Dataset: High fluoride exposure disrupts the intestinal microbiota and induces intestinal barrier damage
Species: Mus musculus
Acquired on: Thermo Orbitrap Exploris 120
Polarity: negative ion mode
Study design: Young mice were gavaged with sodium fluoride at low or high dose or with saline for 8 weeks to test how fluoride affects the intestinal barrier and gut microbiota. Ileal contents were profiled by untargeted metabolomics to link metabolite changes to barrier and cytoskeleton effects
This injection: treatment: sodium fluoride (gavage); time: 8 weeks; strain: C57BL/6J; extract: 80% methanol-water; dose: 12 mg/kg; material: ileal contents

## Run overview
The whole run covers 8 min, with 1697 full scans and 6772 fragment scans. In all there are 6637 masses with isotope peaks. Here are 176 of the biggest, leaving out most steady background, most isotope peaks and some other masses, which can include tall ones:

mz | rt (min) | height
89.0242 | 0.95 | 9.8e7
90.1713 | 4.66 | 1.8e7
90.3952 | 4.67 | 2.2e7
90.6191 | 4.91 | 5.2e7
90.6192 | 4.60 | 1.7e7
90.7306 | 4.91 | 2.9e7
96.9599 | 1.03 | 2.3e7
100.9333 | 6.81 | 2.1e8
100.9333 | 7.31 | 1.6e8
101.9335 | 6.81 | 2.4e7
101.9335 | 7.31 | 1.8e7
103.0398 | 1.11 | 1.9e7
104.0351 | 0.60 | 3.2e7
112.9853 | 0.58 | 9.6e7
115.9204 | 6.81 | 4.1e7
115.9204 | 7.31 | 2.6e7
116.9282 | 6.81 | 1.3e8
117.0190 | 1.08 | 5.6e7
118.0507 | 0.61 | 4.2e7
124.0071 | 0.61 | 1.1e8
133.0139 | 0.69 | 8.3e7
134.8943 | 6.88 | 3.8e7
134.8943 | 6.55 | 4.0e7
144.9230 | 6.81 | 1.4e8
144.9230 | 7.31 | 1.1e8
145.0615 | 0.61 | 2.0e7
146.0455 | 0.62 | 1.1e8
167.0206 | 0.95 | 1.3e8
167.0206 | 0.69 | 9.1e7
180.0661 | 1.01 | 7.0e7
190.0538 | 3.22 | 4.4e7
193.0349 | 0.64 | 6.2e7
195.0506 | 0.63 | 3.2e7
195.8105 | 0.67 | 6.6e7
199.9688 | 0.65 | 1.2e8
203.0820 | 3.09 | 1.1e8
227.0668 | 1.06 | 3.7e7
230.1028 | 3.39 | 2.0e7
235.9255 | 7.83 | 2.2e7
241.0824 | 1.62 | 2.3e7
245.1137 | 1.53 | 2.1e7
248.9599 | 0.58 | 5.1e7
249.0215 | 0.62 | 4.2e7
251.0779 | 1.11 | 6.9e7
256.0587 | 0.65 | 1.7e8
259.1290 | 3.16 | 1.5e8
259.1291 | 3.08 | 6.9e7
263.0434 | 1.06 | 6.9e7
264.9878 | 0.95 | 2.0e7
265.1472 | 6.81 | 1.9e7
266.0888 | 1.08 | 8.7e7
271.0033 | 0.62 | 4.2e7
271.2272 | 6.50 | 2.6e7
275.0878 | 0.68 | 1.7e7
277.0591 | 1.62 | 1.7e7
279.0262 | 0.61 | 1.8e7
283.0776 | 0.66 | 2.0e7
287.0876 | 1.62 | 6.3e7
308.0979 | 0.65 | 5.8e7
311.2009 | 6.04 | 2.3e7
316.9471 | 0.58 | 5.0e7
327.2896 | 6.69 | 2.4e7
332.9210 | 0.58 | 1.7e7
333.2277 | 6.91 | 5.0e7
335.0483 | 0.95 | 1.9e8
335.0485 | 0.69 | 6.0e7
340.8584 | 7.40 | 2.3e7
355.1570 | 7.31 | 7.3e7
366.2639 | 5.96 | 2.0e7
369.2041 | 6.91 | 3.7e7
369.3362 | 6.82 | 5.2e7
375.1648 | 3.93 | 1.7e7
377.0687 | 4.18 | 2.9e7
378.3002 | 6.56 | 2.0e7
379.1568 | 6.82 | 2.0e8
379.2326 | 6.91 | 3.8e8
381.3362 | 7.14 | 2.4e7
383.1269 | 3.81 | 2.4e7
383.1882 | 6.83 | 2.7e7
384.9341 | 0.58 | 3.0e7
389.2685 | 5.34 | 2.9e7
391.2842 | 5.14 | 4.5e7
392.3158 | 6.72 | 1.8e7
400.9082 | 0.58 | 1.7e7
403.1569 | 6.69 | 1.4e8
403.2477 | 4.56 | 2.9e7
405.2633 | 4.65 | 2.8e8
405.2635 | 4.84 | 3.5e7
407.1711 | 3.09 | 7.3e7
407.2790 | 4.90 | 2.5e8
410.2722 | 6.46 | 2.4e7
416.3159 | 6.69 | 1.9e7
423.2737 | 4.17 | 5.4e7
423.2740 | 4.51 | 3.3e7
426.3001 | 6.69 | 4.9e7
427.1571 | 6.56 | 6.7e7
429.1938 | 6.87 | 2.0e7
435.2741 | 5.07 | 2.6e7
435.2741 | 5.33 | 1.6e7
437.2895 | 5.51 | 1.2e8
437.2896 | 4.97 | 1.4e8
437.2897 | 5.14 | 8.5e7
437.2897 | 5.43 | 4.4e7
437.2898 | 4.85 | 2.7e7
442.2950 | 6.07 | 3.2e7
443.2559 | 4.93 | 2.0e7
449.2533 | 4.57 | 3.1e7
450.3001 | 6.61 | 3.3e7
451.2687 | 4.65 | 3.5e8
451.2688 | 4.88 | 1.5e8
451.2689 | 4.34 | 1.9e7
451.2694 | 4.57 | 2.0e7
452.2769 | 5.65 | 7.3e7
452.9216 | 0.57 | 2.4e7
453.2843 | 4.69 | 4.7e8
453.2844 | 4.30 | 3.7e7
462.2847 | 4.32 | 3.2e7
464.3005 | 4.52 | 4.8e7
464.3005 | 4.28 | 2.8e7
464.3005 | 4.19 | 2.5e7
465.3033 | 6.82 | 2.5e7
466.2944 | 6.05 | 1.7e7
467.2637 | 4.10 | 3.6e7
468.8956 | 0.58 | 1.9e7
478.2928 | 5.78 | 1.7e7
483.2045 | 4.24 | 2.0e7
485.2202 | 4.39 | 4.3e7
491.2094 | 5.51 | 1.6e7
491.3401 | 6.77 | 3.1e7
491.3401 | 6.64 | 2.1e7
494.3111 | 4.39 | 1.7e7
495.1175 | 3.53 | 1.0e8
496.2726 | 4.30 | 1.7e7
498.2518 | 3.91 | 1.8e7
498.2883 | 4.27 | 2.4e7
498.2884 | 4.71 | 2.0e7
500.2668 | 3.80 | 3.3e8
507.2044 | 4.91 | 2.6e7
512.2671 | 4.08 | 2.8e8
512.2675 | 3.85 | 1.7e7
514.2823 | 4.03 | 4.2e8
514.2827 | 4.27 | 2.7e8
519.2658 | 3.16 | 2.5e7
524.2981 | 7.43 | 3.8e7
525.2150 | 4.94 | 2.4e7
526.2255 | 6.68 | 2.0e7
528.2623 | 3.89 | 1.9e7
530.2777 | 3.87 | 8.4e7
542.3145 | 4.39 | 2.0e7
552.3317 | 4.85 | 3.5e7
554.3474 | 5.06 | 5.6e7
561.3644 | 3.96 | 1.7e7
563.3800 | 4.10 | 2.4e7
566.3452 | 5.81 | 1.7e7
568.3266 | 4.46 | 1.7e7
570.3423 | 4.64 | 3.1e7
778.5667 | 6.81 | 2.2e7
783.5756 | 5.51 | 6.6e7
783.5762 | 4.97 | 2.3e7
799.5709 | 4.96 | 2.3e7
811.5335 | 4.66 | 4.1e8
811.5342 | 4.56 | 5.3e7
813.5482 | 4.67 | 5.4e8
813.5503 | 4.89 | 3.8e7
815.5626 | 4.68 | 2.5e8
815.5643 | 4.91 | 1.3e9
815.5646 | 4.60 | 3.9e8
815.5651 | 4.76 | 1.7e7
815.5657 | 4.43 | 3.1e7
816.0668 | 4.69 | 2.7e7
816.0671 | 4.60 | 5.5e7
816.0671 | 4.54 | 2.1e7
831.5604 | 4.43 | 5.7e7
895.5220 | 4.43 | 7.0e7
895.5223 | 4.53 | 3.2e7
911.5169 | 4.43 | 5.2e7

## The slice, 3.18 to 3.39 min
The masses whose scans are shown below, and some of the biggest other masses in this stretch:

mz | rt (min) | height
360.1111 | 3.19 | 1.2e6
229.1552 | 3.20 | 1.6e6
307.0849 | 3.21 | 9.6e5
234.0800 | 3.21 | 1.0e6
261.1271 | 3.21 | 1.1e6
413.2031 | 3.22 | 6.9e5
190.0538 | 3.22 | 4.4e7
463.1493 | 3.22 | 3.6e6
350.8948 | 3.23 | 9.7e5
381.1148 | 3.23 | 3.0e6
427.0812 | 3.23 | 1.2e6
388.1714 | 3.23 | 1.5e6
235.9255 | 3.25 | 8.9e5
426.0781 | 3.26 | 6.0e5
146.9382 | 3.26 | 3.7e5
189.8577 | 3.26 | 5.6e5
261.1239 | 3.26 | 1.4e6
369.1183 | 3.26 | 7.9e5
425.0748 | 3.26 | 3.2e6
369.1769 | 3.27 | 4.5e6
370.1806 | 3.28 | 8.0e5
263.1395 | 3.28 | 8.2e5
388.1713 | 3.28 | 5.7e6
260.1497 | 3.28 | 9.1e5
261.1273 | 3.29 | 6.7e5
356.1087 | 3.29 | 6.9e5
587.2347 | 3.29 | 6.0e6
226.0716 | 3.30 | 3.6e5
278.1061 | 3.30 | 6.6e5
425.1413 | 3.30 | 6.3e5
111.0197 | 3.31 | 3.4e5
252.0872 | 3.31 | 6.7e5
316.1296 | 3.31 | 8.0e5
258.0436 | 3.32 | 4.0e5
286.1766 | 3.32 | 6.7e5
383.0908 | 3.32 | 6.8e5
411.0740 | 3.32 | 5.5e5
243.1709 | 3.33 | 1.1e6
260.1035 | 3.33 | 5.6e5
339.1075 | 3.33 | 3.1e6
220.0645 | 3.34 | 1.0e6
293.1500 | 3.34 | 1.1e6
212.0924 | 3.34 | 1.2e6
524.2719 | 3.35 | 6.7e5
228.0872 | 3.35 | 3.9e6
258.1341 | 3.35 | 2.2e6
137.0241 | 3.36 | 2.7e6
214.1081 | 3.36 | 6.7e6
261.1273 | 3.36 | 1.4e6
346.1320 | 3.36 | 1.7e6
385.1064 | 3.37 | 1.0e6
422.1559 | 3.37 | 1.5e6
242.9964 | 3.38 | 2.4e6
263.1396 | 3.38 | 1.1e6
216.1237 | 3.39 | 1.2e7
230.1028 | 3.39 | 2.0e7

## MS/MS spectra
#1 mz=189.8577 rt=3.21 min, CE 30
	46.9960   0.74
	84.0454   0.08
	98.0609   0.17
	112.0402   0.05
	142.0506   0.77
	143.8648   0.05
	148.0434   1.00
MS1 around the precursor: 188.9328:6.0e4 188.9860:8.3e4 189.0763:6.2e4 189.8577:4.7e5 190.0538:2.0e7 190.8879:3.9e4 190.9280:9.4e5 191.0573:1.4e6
Likely inorganic or metal-containing ion. A better scan would help confirm this. The spectrum may be mixed.

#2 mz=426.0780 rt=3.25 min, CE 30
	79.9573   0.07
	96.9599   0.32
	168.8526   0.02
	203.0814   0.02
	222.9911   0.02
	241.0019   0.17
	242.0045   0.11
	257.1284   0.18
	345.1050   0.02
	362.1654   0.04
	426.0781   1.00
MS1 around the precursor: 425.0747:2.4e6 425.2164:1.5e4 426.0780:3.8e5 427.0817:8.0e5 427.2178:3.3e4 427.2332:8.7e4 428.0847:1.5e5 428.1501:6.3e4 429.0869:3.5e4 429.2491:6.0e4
C15H21O12S-; most likely C15H22O12S as [M-H]-. No structure assigned. Class: Organooxygen compounds. What was isolated is the M+1 isotope of that ion.

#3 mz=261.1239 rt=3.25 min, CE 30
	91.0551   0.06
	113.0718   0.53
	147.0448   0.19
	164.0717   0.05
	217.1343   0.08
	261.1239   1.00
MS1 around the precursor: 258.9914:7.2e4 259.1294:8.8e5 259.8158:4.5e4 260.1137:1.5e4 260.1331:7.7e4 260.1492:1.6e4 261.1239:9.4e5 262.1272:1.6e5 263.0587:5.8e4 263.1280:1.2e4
Ion formula C14H17N2O3-; adduct and structure open.
Fragment ions:
- 91.0551 C7H7- (C7H10N2O3 lost)
- 113.0718 C5H9N2O- (C9H8O2 lost)
- 147.0448 C9H7O2- (C5H10N2O lost)
- 164.0717 C9H10NO2- (C5H7NO lost)
- 217.1343 C13H17N2O- (CO2 lost)
- 261.1239 C14H17N2O3- precursor

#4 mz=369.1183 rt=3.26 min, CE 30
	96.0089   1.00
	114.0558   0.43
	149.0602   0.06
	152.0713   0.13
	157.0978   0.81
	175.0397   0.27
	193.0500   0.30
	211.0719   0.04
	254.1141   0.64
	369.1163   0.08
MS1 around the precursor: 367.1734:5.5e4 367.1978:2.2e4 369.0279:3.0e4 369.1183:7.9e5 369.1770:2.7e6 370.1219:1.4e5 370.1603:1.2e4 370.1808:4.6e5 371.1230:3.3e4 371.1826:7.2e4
Ion formula C17H21O9-; adduct and structure open. A better scan would help confirm this. Some main peaks are unassigned, so the spectrum may be mixed. The spectrum may be mixed.

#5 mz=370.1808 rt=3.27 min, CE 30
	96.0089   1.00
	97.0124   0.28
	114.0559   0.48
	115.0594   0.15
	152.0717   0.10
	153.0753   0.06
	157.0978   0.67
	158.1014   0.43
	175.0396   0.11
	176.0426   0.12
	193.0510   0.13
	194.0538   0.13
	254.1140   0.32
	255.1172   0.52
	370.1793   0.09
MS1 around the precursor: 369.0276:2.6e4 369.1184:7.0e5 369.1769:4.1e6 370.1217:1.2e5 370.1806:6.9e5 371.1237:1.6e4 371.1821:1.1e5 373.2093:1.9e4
C16H25N4O6-; most likely C16H26N4O6 as [M-H]-. No structure assigned. What was isolated is the M+1 isotope of that ion.

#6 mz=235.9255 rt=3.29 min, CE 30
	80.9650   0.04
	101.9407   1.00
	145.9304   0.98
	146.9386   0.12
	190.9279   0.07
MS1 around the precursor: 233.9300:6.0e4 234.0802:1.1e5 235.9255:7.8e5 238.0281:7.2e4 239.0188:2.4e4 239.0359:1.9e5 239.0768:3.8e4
Likely inorganic or metal-containing ion.

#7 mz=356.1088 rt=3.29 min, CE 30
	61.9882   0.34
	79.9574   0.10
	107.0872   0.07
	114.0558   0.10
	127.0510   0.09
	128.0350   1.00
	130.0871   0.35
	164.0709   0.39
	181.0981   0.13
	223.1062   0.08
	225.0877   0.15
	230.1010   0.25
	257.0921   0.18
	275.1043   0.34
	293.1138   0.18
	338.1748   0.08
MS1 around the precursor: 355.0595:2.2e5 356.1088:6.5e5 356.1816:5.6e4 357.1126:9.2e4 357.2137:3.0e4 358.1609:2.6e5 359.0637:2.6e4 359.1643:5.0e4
The ion is best explained as C14H18N3O8-.
Fragment ions:
- 107.0872 C8H11-
- 114.0558 C5H8NO2-
- 127.0510 C5H7N2O2-
- 128.0350 C5H6NO3-
- 130.0871 C6H12NO2-
- 164.0709 C9H10NO2- (C5H8N2O6 lost)
- 181.0981 C9H13N2O2- (C5H5NO6 lost)
- 225.0877 C10H13N2O4- (C4H5NO4 lost)

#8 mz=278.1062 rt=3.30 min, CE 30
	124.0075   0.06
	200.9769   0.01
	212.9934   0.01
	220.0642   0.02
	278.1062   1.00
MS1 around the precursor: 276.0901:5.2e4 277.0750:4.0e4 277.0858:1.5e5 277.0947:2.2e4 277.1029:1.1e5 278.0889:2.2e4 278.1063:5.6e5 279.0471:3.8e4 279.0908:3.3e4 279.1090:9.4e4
C11H20NO5S-; most likely C11H21NO5S as [M-H]-. No structure assigned. Class: Fatty Acyls. A better scan would help confirm this.
Fragment ions:
- 124.0075 C2H6NO3S- (C9H14O2 lost)
- 220.0642 C8H14NO4S- (C3H6O lost)
- 278.1062 C11H20NO5S- precursor

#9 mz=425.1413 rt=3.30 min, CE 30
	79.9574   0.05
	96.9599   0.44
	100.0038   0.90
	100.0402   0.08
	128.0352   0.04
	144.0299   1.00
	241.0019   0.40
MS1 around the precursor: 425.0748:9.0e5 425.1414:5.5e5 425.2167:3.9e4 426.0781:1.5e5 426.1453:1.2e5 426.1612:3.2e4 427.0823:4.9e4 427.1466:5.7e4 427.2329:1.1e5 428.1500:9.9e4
Tentative composition C18H26NaO10-. This ion alone may not settle the call. Some main peaks are unassigned, so the spectrum may be mixed. The spectrum may be mixed.

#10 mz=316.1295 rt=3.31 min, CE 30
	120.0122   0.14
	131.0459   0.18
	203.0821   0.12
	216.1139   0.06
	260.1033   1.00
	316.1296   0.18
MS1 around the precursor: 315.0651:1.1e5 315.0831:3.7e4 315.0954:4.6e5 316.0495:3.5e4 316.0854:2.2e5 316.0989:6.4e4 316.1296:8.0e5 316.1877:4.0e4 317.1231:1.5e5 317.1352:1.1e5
Formula C16H19N3O4 ([M-H]-), rings plus double bonds: 9. No structure assigned.
Fragment ions:
- 131.0459 C4H7N2O3- (C12H11NO lost)
- 203.0821 C11H11N2O2- (C5H7NO2 lost)
- 216.1139 C12H14N3O- (C4H4O3 lost)
- 260.1033 C13H14N3O3- (C3H4O lost)
- 316.1296 C16H18N3O4- precursor

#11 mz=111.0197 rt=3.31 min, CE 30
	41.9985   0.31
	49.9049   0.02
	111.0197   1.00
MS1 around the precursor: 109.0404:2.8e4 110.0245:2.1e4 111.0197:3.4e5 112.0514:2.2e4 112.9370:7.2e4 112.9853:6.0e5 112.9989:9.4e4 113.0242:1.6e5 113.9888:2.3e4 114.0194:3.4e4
C4H3N2O2-; most likely C4H4N2O2 as [M-H]-. No structure assigned. A better scan would help confirm this.
Fragment ions:
- 41.9985 CNO- (C3H3NO lost)
- 111.0197 C4H3N2O2- precursor
Chance of each structure for C4H4N2O2 [M-H]-:
- Uracil, O=c1cc[nH]c(=O)[nH]1: 37%
- something else: 63%

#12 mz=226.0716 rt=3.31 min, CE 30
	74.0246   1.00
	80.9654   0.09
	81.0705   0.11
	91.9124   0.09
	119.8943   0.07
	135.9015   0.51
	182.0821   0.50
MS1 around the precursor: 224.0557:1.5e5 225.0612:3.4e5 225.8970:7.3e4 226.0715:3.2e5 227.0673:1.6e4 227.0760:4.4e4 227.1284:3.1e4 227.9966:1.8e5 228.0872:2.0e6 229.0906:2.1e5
Ion formula C10H12NO5-; adduct and structure open.
Fragment ions:
- 74.0246 C2H4NO2- (C8H8O3 lost)
- 81.0705 C6H9- (C4H3NO5 lost)
- 182.0821 C9H12NO3- (CO2 lost)

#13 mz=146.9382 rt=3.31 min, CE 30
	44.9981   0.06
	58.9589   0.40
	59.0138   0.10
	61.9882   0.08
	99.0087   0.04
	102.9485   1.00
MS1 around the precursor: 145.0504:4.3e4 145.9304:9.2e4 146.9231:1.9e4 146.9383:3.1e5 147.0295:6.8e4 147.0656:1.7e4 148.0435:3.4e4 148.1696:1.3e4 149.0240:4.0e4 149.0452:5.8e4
Likely iron adduct ion: FeC2H3O4-.

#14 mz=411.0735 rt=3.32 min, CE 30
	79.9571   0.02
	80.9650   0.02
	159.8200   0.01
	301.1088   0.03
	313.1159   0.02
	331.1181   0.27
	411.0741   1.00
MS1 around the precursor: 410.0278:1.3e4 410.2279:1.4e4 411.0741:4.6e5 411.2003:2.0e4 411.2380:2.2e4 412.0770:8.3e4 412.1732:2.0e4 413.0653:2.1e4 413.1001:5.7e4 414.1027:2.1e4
C18H19O9S-; most likely C18H20O9S as [M-H]-. No structure assigned.
Fragment ions:
- 80.9650 HO3S-
- 331.1181 C18H19O6- (SO3 lost)
- 411.0741 C18H19O9S- precursor
Chance of each structure for C18H20O9S [M-H]-:
- COc1ccc(C2Oc3cc(OS(=O)(=O)O)cc(OC)c3CC2O)cc1OC: 8%
- O=C(O)CCc1ccc(OS(=O)(=O)O)c(-c2cc(CC(O)CO)ccc2O)c1 (in silico): 5%
- O=S(=O)(O)Oc1cc(C2Oc3c(O)cc(CCCO)cc3C2CO)ccc1O (in silico): 3%
- something else: 84%

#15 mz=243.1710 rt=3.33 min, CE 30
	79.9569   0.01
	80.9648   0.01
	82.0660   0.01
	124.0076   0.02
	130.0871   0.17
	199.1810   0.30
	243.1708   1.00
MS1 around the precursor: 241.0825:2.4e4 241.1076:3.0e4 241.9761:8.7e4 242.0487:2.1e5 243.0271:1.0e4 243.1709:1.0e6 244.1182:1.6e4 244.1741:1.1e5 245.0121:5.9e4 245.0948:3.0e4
Tentatively Leucylleucine, CC(C)CC(N)C(=O)NC(CC(C)C)C(=O)O or a related isomer (C12H24N2O3, [M-H]-). Class: Carboxylic acids and derivatives.
Fragment ions:
- 82.0660 C5H8N- (C7H15NO3 lost)
- 130.0871 C6H12NO2- (C6H11NO lost)
- 199.1810 C11H23N2O- (CO2 lost)
- 243.1708 C12H23N2O3- precursor
Chance of each structure for C12H24N2O3 [M-H]-:
- Leucylleucine, CC(C)CC(N)C(=O)NC(CC(C)C)C(=O)O: 17%
- H-Leu-Ile-OH, CCC(C)C(NC(=O)C(N)CC(C)C)C(=O)O: 7%
- H-Ile-Leu-OH, CCC(C)C(N)C(=O)NC(CC(C)C)C(=O)O: 4%
- Isoleucylisoleucine, CCC(C)C(N)C(=O)NC(C(=O)O)C(C)CC: 4%
- something else: 68%

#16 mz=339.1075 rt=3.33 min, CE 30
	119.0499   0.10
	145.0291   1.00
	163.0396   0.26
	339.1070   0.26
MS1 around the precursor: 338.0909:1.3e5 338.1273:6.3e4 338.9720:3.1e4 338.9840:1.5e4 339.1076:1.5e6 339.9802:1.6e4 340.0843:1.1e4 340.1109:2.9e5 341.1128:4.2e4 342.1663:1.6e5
C16H19O8-; most likely C16H20O8 as [M-H]-. No structure assigned. Class: Cinnamic acids and derivatives.
Fragment ions:
- 119.0499 C8H7O-
- 145.0291 C9H5O2- (C7H14O6 lost)
- 163.0396 C9H7O3- (C7H12O5 lost)
- 339.1070 C16H19O8- precursor
Chance of each structure for C16H20O8 [M-H]-:
- COC1C(O)C(O)C(O)C(O)C1OC(=O)C=Cc1ccc(O)cc1: 13%
- something else: 87%

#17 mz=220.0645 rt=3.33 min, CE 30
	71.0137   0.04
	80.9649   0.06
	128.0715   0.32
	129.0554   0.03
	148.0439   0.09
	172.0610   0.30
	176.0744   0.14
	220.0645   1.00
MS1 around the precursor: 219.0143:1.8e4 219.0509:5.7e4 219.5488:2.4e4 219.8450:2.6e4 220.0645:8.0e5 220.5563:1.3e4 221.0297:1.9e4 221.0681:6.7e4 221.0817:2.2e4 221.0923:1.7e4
Ion formula C8H14NO4S-; adduct and structure open. Class: Carboxylic acids and derivatives.
Fragment ions:
- 71.0137 C3H3O2- (C5H11NO2S lost)
- 80.9649 HO3S- (C8H13NO lost)
- 128.0715 C6H10NO2- (C2H4O2S lost)
- 129.0554 C6H9O3- (C2H5NOS lost)
- 148.0439 C5H10NO2S- (C3H4O2 lost)
- 172.0610 C7H10NO4- (CH4S lost)
- 176.0744 C7H14NO2S- (CO2 lost)
- 220.0645 C8H14NO4S- precursor

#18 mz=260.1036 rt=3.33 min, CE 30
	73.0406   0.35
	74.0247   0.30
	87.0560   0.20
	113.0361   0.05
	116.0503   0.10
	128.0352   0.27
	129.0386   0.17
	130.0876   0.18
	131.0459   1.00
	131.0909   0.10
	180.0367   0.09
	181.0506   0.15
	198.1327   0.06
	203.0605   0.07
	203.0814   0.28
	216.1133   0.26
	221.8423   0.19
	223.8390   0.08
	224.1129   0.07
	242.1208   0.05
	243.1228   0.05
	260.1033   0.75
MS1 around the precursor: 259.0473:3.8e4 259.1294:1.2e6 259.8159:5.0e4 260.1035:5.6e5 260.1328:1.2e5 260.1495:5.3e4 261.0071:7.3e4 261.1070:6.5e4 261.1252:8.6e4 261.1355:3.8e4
[M-H]- of C13H15N3O3; probably Glycyl-tryptophan, NCC(=O)NC(Cc1c[nH]c2ccccc12)C(=O)O or a near isomer.
Fragment ions:
- 73.0406 C2H5N2O- (C11H9NO2 lost)
- 74.0247 C2H4NO2- (C11H10N2O lost)
- 87.0560 C3H7N2O- (C10H7NO2 lost)
- 113.0361 C4H5N2O2- (C9H9NO lost)
- 116.0503 C8H6N- (C5H8N2O3 lost)
- 128.0352 C5H6NO3- (C8H8N2 lost)
- 131.0459 C4H7N2O3- (C9H7N lost)
- 203.0814 C11H11N2O2- (C2H3NO lost)
- 216.1133 C12H14N3O- (CO2 lost)
- 260.1033 C13H14N3O3- precursor

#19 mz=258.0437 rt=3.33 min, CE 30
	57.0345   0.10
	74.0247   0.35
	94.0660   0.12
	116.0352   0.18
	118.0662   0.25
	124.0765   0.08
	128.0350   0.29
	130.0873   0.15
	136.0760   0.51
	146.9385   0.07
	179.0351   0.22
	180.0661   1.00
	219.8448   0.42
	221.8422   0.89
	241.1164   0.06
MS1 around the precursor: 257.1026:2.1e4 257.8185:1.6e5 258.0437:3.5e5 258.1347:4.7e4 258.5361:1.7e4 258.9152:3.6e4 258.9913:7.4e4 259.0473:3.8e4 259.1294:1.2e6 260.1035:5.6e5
C10H12NO5S-; most likely C10H13NO5S as [M-H]-. No structure assigned.
Fragment ions:
- 57.0345 C3H5O-
- 74.0247 C2H4NO2- (C8H8O3S lost)
- 94.0660 C6H8N- (C4H4O5S lost)
- 116.0352 C4H6NO3- (C6H6O2S lost)
- 118.0662 C8H8N- (C2H4O5S lost)
- 124.0765 C7H10NO- (C3H2O4S lost)
- 128.0350 C5H6NO3- (C5H6O2S lost)
- 136.0760 C8H10NO- (C2H2O4S lost)
- 179.0351 C9H7O4- (CH5NOS lost)
- 180.0661 C9H10NO3- (CH2O2S lost)

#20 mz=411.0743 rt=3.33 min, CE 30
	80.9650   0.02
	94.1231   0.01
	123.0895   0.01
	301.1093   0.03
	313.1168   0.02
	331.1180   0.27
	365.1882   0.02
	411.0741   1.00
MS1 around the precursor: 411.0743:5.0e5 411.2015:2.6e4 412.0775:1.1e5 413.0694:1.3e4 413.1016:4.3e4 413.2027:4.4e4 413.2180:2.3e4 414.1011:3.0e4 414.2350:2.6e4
C18H19O9S-; most likely C18H20O9S as [M-H]-. No structure assigned.
Fragment ions:
- 80.9650 HO3S-
- 331.1180 C18H19O6- (SO3 lost)
- 411.0741 C18H19O9S- precursor
Chance of each structure for C18H20O9S [M-H]-:
- COc1ccc(C2Oc3cc(OS(=O)(=O)O)cc(OC)c3CC2O)cc1OC: 8%
- O=C(O)CCc1ccc(OS(=O)(=O)O)c(-c2cc(CC(O)CO)ccc2O)c1 (in silico): 5%
- O=S(=O)(O)Oc1cc(C2Oc3c(O)cc(CCCO)cc3C2CO)ccc1O (in silico): 3%
- something else: 84%

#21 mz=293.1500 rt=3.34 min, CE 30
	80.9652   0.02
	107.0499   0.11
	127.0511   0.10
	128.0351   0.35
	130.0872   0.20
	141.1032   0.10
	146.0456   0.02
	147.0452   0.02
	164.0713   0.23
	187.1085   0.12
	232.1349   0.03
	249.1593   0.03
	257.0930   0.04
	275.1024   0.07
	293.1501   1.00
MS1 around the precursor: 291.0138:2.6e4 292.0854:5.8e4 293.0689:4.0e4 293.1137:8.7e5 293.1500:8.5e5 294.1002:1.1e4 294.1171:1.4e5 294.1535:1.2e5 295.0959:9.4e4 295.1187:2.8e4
C15H21N2O4-; most likely C15H22N2O4 as [M-H]-. No structure assigned. The spectrum may be mixed.
Fragment ions:
- 107.0499 C7H7O- (C8H14N2O3 lost)
- 127.0511 C5H7N2O2- (C10H14O2 lost)
- 128.0351 C5H6NO3- (C10H15NO lost)
- 130.0872 C6H12NO2- (C9H9NO2 lost)
- 141.1032 C7H13N2O- (C8H8O3 lost)
- 146.0456 C5H8NO4- (C10H13N lost)
- 147.0452 C9H7O2- (C6H14N2O2 lost)
- 164.0713 C9H10NO2- (C6H11NO2 lost)
- 187.1085 C8H15N2O3- (C7H6O lost)
- 249.1593 C14H21N2O2- (CO2 lost)
- 293.1501 C15H21N2O4- precursor
Chance of each structure for C15H22N2O4 [M-H]-:
- H-Tyr-Leu-OH, CC(C)CC(NC(=O)C(N)Cc1ccc(O)cc1)C(=O)O: 13%
- H-Tyr-Ile-OH, CCC(C)C(NC(=O)C(N)Cc1ccc(O)cc1)C(=O)O: 7%
- something else: 80%

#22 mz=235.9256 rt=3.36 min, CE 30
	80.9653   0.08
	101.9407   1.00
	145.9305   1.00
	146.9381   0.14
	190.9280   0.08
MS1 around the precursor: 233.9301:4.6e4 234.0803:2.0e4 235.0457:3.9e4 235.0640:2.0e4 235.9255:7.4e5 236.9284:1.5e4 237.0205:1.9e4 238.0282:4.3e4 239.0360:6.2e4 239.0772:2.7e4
Likely inorganic or metal-containing ion.

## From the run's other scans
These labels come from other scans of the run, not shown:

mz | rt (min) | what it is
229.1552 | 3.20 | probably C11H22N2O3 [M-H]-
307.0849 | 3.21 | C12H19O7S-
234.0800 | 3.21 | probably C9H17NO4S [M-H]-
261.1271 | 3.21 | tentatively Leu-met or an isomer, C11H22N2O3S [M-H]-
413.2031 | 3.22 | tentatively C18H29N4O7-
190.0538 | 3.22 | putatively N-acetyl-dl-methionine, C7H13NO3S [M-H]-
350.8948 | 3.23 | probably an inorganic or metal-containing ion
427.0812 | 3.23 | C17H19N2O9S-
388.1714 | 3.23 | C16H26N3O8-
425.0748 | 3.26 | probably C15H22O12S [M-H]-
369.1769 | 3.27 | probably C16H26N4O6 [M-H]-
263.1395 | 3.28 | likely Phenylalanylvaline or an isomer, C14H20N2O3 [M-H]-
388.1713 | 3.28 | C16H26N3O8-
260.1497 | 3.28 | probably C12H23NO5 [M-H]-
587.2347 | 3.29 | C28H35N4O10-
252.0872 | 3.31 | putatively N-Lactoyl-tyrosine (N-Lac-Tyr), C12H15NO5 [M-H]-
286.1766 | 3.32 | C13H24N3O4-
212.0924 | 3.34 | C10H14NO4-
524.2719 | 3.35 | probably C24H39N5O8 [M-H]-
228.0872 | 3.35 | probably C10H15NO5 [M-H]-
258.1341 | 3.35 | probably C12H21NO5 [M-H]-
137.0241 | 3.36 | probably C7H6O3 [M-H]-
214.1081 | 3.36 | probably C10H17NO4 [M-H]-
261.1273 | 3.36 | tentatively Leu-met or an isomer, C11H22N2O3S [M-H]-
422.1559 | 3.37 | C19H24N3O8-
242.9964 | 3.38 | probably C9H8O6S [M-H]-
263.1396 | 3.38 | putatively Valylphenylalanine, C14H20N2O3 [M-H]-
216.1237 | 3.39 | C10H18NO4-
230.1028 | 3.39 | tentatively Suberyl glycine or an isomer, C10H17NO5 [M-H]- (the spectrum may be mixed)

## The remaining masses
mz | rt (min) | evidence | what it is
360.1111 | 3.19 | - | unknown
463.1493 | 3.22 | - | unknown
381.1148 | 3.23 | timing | probably [2M-H]- of the molecule that gives 190.0538 (putatively N-acetyl-dl-methionine)
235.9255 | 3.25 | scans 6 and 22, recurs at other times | probably an inorganic or metal-containing ion (perhaps background, or a peak's tail)
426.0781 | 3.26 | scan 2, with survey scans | probably an isotope peak of 425.0748
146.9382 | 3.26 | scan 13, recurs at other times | probably an iron adduct ion (perhaps background, or a peak's tail)
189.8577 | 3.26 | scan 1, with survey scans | probably an isotope peak of 187.8606
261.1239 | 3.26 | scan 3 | C14H17N2O3-
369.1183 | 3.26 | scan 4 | probably C17H21O9- (the spectrum may be mixed)
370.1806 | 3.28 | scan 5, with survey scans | probably an isotope peak of 369.1769
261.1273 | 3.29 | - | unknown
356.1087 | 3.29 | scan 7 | C14H18N3O8-
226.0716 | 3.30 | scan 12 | C10H12NO5-
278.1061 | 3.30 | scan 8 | probably C11H21NO5S [M-H]-
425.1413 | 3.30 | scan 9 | tentatively C18H26NaO10- (the spectrum may be mixed)
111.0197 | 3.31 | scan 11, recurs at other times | probably C4H4N2O2 [M-H]- (perhaps background, or a peak's tail)
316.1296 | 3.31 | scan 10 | probably C16H19N3O4 [M-H]-
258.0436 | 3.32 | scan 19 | probably C10H13NO5S [M-H]-
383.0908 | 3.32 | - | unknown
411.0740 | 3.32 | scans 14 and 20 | probably C18H20O9S [M-H]-
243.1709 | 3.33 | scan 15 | tentatively Leucylleucine or an isomer, C12H24N2O3 [M-H]-
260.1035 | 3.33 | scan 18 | likely Glycyl-tryptophan or an isomer, C13H15N3O3 [M-H]-
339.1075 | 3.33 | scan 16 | probably C16H20O8 [M-H]-
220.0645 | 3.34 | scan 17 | C8H14NO4S-
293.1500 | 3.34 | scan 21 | probably C15H22N2O4 [M-H]- (the spectrum may be mixed)
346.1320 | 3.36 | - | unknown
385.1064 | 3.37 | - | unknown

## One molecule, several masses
- At 3.22 min, 2 masses probably come from one molecule, putatively N-acetyl-dl-methionine (C7H13NO3S): 190.0538 [M-H]- and 381.1148 [2M-H]-.